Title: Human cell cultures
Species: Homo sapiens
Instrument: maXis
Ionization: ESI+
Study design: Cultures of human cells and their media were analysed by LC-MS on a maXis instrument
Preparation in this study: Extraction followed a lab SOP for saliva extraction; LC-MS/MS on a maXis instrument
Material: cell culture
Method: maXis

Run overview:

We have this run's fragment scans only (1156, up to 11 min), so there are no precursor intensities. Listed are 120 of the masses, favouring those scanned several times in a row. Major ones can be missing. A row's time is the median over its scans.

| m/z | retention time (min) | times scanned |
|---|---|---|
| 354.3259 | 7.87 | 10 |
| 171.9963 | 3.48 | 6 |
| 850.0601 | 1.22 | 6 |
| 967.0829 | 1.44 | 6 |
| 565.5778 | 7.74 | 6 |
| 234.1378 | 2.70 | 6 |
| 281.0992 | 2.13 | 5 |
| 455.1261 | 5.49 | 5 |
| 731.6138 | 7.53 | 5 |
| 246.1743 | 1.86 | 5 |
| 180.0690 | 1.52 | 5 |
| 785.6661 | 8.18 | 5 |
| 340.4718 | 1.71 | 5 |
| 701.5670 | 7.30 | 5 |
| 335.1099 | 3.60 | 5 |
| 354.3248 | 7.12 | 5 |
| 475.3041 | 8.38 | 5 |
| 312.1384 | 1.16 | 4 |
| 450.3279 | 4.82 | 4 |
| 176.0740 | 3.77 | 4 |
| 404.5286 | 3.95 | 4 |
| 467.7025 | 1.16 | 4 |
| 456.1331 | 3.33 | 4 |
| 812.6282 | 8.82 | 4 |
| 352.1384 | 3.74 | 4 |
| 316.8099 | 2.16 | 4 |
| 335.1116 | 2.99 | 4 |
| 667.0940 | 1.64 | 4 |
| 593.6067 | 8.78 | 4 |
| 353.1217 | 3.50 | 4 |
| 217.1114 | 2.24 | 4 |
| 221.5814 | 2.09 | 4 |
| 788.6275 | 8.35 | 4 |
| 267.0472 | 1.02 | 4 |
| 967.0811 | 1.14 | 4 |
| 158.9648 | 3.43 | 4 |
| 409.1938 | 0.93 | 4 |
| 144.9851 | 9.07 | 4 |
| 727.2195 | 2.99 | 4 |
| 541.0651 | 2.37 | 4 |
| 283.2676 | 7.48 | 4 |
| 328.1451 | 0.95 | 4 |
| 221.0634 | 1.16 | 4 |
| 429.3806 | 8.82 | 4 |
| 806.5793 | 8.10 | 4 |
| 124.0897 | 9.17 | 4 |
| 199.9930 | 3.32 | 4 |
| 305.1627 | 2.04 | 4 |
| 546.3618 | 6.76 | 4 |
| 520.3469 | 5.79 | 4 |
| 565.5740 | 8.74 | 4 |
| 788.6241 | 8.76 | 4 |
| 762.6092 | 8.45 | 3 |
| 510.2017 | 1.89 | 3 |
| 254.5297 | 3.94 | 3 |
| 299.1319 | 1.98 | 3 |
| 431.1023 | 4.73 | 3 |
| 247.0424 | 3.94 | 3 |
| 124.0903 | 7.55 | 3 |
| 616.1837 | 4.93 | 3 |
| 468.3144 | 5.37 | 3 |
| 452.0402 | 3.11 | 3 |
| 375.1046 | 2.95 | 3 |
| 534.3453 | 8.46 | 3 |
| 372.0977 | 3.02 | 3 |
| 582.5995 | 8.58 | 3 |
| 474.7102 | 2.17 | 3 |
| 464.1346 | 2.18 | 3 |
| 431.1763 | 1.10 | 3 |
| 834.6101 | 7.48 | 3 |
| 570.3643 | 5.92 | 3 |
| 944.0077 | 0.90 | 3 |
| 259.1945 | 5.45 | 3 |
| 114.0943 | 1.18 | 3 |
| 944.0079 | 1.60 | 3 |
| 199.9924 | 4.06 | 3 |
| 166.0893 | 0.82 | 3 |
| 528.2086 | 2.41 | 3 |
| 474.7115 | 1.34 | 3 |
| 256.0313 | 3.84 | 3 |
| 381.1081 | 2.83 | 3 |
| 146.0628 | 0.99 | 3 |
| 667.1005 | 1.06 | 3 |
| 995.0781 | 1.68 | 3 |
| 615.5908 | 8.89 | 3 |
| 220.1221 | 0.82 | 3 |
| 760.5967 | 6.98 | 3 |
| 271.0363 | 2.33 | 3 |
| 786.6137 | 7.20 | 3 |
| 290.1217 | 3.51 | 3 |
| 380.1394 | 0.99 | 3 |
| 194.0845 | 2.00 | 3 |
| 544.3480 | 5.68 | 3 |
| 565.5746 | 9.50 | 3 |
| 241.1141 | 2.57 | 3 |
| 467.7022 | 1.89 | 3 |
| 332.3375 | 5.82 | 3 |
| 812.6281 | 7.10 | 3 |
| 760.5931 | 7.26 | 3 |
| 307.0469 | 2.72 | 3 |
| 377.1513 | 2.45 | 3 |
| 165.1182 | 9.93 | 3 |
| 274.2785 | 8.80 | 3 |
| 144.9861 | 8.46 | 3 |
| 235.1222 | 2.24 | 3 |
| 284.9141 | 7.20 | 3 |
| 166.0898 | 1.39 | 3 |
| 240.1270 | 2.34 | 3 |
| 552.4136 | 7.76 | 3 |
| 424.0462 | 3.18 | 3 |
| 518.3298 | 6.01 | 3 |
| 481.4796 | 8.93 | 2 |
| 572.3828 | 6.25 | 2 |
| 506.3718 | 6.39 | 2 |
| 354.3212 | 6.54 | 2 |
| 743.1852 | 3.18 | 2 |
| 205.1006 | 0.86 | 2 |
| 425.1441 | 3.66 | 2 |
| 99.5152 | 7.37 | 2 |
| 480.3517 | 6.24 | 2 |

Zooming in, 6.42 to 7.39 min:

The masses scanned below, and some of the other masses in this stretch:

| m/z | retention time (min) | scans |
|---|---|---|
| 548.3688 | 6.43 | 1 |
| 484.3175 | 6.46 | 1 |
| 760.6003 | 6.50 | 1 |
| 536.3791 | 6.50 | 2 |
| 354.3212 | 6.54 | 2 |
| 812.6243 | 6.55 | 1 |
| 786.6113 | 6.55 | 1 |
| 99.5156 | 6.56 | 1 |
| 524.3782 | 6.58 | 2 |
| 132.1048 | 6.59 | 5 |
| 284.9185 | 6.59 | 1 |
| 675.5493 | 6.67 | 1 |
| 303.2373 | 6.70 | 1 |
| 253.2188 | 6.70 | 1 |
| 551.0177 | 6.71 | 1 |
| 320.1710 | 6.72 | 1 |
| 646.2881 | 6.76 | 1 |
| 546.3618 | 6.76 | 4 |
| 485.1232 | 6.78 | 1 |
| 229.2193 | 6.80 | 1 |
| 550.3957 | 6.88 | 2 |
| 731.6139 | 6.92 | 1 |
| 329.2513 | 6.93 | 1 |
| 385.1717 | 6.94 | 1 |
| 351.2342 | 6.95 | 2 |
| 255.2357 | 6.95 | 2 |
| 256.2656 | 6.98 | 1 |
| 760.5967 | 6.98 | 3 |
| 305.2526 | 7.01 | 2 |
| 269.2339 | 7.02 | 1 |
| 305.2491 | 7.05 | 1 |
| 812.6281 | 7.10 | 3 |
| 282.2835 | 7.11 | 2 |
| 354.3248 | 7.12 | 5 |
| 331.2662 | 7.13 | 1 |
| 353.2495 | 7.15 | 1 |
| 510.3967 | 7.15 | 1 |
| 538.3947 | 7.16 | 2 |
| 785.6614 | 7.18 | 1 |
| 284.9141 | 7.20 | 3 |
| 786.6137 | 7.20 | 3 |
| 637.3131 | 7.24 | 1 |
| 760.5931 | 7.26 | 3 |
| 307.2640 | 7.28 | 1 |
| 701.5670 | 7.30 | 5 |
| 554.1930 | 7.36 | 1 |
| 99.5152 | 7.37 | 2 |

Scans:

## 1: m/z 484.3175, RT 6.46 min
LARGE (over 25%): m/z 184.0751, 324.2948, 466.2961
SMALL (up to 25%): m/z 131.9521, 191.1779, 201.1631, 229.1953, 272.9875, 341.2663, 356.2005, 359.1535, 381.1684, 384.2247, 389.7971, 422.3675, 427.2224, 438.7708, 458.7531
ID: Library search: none. Ranked ion formulas (unconfirmed): C26H46NO5S+ 0.08.

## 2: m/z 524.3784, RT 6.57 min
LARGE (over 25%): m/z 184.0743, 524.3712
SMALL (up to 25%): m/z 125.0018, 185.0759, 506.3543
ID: Ion formula C26H55NO7P+; adduct and structure open.
Peaks:
- m/z 125.0018 C2H6O4P+
- m/z 184.0743 C5H15NO4P+
- m/z 524.3712 precursor

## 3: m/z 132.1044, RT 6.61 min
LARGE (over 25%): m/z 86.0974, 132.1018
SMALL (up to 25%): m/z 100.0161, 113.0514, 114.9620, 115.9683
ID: Ion C6H14NO2+, likely [M+H]+ of C6H13NO2; structure open. This scan alone may not settle the call.
Peaks:
- m/z 86.0974 C5H12N+ (loss of CH2O2)
- m/z 132.1018 precursor

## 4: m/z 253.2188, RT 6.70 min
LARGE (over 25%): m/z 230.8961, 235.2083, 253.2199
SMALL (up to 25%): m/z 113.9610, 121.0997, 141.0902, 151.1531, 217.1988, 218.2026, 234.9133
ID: Ion C16H29O2+, likely [M+H]+ of C16H28O2; structure open.
Candidates for C16H28O2 [M+H]+, with the chance of each:
- Hydnocarpic acid, O=C(O)CCCCCCCCCCC1C=CCC1: 33%
- CC1(C)CCC(O)C2(C)C1CCC1(C)OCCC12: 5%
- other: 62%
Peaks:
- m/z 141.0902 C8H13O2+ (loss of C8H16)
- m/z 235.2083 C16H27O+ (loss of H2O)
- m/z 253.2199 precursor

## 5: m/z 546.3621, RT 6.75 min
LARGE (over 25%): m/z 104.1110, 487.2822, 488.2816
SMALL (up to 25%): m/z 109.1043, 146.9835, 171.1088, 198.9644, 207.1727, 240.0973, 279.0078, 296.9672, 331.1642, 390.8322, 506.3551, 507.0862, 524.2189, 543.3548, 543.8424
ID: Tentative composition C26H54NNaO7P+. Class: Glycerophospholipids.
Peaks:
- m/z 207.1727 C12H24NaO+
- m/z 331.1642 C14H29NaO5P+
- m/z 487.2822 C23H45NaO7P+ (loss of C3H9N)
- m/z 488.2816 C22H44NNaO7P+ (loss of C4H10)

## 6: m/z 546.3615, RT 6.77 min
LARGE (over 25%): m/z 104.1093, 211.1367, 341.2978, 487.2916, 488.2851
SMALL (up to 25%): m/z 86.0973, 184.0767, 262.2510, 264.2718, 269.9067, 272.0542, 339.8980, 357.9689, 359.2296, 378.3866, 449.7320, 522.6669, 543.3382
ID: Tentative composition C26H54NNaO7P+.

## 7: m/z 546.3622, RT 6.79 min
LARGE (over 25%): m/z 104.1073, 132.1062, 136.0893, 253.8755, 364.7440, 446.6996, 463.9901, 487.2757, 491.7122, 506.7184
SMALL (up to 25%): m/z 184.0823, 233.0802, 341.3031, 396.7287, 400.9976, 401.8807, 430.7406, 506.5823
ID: Tentative composition C26H54NNaO7P+. This scan alone may not settle the call.

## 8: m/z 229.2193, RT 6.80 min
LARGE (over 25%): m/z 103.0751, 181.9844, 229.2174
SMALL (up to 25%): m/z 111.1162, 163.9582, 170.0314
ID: Tentative composition C14H29O2+.

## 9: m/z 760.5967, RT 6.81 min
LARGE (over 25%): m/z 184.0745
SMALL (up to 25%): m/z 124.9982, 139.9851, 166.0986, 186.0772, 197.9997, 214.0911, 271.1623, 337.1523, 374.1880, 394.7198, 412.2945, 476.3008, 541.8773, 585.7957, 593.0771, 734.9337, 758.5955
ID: Probably PC 34:1, C42H82NO8P, as [M+H]+.

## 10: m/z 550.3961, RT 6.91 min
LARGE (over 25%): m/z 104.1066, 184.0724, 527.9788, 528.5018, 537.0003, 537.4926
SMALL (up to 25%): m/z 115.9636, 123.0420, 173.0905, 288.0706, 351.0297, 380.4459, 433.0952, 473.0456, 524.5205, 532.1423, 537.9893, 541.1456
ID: Tentative composition C28H57NO7P+. This scan alone may not settle the call.

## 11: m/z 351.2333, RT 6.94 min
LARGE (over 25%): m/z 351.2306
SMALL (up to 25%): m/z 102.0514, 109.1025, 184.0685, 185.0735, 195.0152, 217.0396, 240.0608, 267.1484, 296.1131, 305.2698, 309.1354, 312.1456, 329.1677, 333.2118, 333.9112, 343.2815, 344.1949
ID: Tentative composition C22H32NaO2+. This ion alone may not settle the call.

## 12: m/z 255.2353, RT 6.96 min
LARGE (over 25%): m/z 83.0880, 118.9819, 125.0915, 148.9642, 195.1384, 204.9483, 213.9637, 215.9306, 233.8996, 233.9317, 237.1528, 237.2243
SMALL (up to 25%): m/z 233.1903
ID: Tentatively the lipid FA 16:1 (C16H30O2, [M+H]+). Some main peaks are unassigned, so the spectrum may be mixed.

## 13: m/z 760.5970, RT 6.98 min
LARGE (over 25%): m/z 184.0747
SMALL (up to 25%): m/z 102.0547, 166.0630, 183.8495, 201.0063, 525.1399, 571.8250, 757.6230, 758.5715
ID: Tentatively the lipid PC 34:1 (C42H82NO8P, [M+H]+).

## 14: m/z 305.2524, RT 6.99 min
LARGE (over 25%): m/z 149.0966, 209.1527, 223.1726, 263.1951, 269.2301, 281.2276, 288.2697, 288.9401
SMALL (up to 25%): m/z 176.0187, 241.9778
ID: Ion formula C20H33O2+; adduct and structure open. This scan alone may not settle the call.

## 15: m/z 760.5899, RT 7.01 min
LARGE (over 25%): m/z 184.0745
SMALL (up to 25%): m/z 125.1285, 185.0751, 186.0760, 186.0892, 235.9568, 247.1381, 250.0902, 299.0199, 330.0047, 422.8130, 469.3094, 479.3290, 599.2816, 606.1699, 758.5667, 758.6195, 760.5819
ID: [M+H]+ of PC 34:1, C42H82NO8P (rule-based lipid annotation).

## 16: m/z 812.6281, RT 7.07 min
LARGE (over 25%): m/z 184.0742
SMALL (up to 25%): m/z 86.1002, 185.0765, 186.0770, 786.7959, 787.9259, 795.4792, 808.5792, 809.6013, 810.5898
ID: Ion C46H87NO8P+, likely [M+H]+ of C46H86NO8P; structure open. This scan alone may not settle the call.
Peaks:
- m/z 184.0742 C5H15NO4P+

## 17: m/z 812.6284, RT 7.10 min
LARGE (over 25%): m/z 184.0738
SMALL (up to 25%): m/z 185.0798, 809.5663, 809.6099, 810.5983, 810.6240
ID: Ion C46H87NO8P+, likely [M+H]+ of C46H86NO8P; structure open.
Peaks:
- m/z 184.0738 C5H15NO4P+

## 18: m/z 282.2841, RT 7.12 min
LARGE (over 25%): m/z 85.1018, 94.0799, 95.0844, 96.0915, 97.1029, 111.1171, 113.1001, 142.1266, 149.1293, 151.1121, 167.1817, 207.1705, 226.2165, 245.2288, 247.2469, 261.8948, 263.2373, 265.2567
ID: Tentative composition C18H36NO+. This scan alone may not settle the call.

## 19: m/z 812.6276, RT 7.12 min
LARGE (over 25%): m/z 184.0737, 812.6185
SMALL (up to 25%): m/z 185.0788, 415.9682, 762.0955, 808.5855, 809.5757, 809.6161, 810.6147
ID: Ion C46H87NO8P+, likely [M+H]+ of C46H86NO8P; structure open. This scan alone may not settle the call.
Peaks:
- m/z 184.0737 C5H15NO4P+
- m/z 812.6185 precursor

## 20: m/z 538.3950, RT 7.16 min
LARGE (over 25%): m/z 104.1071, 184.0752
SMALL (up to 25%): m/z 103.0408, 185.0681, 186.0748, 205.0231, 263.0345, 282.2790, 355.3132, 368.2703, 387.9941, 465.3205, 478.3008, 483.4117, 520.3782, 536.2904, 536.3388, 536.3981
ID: Ion C27H57NO7P+, likely [M+H]+ of C27H56NO7P; structure open.
Peaks:
- m/z 103.0408 C4H7O3+
- m/z 104.1071 C5H14NO+
- m/z 186.0748 C8H12NO4+
- m/z 282.2790 C18H36NO+
- m/z 520.3782 C27H55NO6P+ (loss of H2O)

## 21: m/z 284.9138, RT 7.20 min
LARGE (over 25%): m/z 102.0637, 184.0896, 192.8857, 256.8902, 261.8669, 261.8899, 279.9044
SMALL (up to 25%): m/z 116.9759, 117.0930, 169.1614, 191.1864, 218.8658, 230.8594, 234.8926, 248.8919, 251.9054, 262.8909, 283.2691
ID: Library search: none. No confident formula. Losses from the precursor: 2 H2O to 248.8919.

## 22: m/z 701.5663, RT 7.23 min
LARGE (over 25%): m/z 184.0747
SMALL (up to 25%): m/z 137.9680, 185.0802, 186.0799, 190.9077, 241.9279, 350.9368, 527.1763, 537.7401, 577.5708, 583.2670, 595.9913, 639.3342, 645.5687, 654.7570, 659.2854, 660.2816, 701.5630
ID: sphingomyelin; SM 34:2;O2; C39H77N2O6P; [M+H]+.

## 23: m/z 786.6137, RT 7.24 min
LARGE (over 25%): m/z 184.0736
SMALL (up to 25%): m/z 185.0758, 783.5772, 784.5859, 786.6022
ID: Tentative composition C44H85NO8P+. This scan alone may not settle the call.
Peaks:
- m/z 184.0736 C5H15NO4P+
- m/z 786.6022 precursor

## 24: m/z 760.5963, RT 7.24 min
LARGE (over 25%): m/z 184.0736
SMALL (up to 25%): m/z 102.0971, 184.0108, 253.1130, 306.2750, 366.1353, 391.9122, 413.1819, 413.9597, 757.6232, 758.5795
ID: Tentatively the lipid PC 34:1 (C42H82NO8P, [M+H]+).
Peaks:
- m/z 184.0736 C5H15NO4P+

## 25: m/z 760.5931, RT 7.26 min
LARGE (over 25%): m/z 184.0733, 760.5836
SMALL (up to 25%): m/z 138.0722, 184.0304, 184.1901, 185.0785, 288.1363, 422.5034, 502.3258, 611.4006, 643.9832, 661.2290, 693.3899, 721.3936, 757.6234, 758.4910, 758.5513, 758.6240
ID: PC 34:1, C42H82NO8P, [M+H]+; phosphatidylcholine by its class-specific fragments.
Peaks:
- m/z 184.0733 C5H15NO4P+
- m/z 760.5836 precursor

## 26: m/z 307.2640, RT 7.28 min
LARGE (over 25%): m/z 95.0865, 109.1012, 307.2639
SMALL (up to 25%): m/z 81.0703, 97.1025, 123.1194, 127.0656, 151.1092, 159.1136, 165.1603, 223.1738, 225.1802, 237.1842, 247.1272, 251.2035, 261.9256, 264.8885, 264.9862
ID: Tentatively the lipid FA 20:3 (C20H34O2, [M+H]+).
Peaks:
- m/z 81.0703 C6H9+
- m/z 95.0865 C7H11+
- m/z 97.1025 C7H13+
- m/z 109.1012 C8H13+ (loss of C12H22O2)
- m/z 237.1842 C15H25O2+ (loss of C5H10)
- m/z 251.2035 C16H27O2+ (loss of C4H8)
- m/z 307.2639 precursor

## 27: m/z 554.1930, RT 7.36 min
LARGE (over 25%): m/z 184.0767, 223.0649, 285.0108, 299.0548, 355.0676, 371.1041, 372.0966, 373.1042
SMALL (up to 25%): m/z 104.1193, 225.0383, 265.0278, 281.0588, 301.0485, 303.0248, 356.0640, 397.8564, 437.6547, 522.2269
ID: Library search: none. Ranked ion formulas (unconfirmed): C25H32NO13+ 0.32. Low-mass fragments fit 104.1193 C4H14N3+.

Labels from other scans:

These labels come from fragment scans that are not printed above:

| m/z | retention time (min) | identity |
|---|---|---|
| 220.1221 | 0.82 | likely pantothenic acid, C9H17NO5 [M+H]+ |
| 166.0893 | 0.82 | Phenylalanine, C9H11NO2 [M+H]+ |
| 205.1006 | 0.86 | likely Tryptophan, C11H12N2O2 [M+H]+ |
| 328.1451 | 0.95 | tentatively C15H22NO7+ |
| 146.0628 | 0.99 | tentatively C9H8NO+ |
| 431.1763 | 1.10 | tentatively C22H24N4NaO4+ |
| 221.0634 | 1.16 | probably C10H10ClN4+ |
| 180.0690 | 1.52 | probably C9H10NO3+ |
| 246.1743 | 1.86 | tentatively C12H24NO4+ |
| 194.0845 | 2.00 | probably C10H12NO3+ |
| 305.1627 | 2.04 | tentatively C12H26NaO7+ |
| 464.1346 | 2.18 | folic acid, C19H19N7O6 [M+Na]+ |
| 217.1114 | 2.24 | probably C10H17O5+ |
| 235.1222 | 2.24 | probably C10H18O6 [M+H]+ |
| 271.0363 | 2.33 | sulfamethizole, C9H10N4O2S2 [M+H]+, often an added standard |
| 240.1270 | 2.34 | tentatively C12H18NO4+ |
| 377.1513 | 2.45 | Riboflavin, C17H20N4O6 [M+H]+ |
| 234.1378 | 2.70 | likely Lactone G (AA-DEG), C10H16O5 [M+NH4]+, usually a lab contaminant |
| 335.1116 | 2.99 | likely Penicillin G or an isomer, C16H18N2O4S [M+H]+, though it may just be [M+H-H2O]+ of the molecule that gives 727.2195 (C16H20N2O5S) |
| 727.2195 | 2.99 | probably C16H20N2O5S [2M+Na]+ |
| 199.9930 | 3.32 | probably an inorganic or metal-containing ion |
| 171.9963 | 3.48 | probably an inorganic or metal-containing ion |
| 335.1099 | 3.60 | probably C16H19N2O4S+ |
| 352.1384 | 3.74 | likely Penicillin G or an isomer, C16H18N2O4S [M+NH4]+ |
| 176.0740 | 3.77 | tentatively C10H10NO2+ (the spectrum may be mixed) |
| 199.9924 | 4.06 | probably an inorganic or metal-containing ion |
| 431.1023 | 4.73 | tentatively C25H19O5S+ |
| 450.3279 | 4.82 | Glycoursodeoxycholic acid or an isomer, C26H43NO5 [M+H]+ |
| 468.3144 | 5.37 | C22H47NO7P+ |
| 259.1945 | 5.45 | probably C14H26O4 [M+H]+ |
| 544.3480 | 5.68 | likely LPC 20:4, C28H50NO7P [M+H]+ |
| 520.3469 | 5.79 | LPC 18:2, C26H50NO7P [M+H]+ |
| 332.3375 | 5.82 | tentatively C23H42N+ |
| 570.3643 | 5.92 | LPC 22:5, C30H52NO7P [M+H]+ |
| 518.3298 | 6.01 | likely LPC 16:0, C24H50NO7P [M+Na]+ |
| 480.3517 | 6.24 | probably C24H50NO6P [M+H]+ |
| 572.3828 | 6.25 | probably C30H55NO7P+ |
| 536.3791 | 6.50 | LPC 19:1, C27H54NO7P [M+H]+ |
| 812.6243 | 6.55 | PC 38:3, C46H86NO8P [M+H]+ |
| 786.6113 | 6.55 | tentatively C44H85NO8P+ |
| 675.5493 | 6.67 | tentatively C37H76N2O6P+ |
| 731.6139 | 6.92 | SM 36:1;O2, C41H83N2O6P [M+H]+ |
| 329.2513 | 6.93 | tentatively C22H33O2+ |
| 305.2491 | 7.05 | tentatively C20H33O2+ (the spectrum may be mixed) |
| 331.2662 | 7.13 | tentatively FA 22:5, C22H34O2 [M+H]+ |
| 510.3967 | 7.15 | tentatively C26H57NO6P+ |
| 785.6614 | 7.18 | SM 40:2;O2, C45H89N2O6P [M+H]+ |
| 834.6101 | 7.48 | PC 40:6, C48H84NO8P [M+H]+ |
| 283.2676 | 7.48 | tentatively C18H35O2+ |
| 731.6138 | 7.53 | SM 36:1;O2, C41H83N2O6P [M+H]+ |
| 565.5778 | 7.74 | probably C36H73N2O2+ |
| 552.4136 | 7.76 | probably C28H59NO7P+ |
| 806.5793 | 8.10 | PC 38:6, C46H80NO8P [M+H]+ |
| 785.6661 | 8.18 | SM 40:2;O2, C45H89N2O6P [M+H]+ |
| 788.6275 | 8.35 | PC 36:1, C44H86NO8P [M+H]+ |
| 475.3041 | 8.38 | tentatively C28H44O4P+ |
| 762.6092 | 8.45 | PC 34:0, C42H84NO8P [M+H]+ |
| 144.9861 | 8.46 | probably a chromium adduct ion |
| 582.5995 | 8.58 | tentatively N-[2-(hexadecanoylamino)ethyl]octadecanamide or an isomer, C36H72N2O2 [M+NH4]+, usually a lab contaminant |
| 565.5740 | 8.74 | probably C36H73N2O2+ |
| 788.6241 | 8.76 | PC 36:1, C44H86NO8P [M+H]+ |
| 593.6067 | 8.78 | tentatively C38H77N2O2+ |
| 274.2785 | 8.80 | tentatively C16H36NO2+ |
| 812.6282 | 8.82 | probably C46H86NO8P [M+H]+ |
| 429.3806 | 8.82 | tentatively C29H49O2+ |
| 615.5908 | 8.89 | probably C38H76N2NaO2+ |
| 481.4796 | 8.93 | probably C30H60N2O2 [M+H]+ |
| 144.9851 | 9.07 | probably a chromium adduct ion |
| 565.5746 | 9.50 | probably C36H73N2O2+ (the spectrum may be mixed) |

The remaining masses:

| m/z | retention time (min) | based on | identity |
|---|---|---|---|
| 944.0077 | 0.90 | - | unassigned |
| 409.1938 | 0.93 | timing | probably [2M+H]+ of the molecule that gives 205.1006 (likely Tryptophan) |
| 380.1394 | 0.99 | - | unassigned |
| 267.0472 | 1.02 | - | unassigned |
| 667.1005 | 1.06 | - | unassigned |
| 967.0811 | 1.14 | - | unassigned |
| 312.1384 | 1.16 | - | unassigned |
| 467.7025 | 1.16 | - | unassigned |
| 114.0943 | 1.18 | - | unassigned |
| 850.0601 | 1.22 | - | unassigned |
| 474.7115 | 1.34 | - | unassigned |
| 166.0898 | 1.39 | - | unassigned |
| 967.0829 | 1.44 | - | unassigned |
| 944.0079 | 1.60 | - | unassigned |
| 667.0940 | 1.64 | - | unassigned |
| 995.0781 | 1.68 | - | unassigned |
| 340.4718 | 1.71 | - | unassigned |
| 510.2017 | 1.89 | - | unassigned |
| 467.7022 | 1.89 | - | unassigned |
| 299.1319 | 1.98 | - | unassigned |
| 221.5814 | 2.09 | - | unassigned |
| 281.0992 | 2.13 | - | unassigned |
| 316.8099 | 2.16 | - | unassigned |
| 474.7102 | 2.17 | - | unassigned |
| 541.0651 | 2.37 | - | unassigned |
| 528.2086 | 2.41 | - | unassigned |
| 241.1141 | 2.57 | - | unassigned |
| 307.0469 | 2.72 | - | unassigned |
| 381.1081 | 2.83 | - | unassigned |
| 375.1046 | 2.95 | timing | probably [M+Na]+ of the molecule that gives 727.2195 (C16H20N2O5S) |
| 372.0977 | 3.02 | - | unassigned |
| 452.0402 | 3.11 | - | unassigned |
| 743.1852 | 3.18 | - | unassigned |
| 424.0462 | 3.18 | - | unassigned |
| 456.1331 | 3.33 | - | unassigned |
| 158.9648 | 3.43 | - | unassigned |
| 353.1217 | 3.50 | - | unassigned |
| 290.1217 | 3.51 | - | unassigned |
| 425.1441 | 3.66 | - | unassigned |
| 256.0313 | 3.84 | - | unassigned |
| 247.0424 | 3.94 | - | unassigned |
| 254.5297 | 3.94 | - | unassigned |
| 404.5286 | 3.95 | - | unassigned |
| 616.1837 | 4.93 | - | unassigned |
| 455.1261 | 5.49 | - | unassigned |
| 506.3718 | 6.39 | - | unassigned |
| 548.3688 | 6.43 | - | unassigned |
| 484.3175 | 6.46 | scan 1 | unassigned |
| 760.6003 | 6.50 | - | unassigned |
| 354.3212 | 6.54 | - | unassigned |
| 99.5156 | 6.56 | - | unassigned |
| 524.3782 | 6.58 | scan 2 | C26H55NO7P+ |
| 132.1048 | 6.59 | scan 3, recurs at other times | probably C6H13NO2 [M+H]+ (perhaps background, or a peak's tail) |
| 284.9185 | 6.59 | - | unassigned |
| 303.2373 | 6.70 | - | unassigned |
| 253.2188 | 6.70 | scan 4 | probably C16H28O2 [M+H]+ |
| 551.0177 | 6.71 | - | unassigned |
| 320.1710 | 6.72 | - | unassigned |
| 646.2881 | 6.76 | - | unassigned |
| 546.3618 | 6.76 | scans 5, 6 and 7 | tentatively C26H54NNaO7P+ |
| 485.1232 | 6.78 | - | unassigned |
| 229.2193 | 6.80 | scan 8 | tentatively C14H29O2+ |
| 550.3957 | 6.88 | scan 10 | tentatively C28H57NO7P+ |
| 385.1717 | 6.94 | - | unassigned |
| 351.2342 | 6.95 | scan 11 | tentatively C22H32NaO2+ |
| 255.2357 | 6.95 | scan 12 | tentatively FA 16:1, C16H30O2 [M+H]+ (the spectrum may be mixed) |
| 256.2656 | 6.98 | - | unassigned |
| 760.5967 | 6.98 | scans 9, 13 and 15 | likely PC 34:1, C42H82NO8P [M+H]+ |
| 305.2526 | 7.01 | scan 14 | probably C20H33O2+ |
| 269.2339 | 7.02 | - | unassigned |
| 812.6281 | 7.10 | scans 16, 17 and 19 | probably C46H86NO8P [M+H]+ |
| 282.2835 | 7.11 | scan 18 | tentatively C18H36NO+ |
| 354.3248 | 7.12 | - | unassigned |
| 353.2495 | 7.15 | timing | probably [M+Na]+ of the molecule that gives 331.2662 (tentatively FA 22:5) |
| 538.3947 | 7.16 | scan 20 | probably C27H56NO7P [M+H]+ |
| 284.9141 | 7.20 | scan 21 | unassigned |
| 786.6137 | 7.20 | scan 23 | tentatively C44H85NO8P+ |
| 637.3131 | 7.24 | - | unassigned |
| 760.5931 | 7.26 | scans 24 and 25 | PC 34:1, C42H82NO8P [M+H]+ |
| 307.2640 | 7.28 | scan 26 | tentatively FA 20:3, C20H34O2 [M+H]+ |
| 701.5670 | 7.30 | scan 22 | SM 34:2;O2, C39H77N2O6P [M+H]+ |
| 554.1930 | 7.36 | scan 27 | unassigned |
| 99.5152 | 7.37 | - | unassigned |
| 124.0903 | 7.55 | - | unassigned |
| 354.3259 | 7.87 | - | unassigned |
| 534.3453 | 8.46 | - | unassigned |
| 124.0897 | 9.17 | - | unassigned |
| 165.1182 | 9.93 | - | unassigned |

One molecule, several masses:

- At 0.86 min, 2 masses probably come from one molecule, likely Tryptophan (C11H12N2O2): 205.1006 [M+H]+ and 409.1938 [2M+H]+.
- At 2.99 min, 2 masses probably come from one molecule, C16H20N2O5S: 727.2195 [2M+Na]+ and 375.1046 [M+Na]+.
- At 7.13 min, 2 masses probably come from one molecule, tentatively FA 22:5 (C22H34O2): 331.2662 [M+H]+ and 353.2495 [M+Na]+.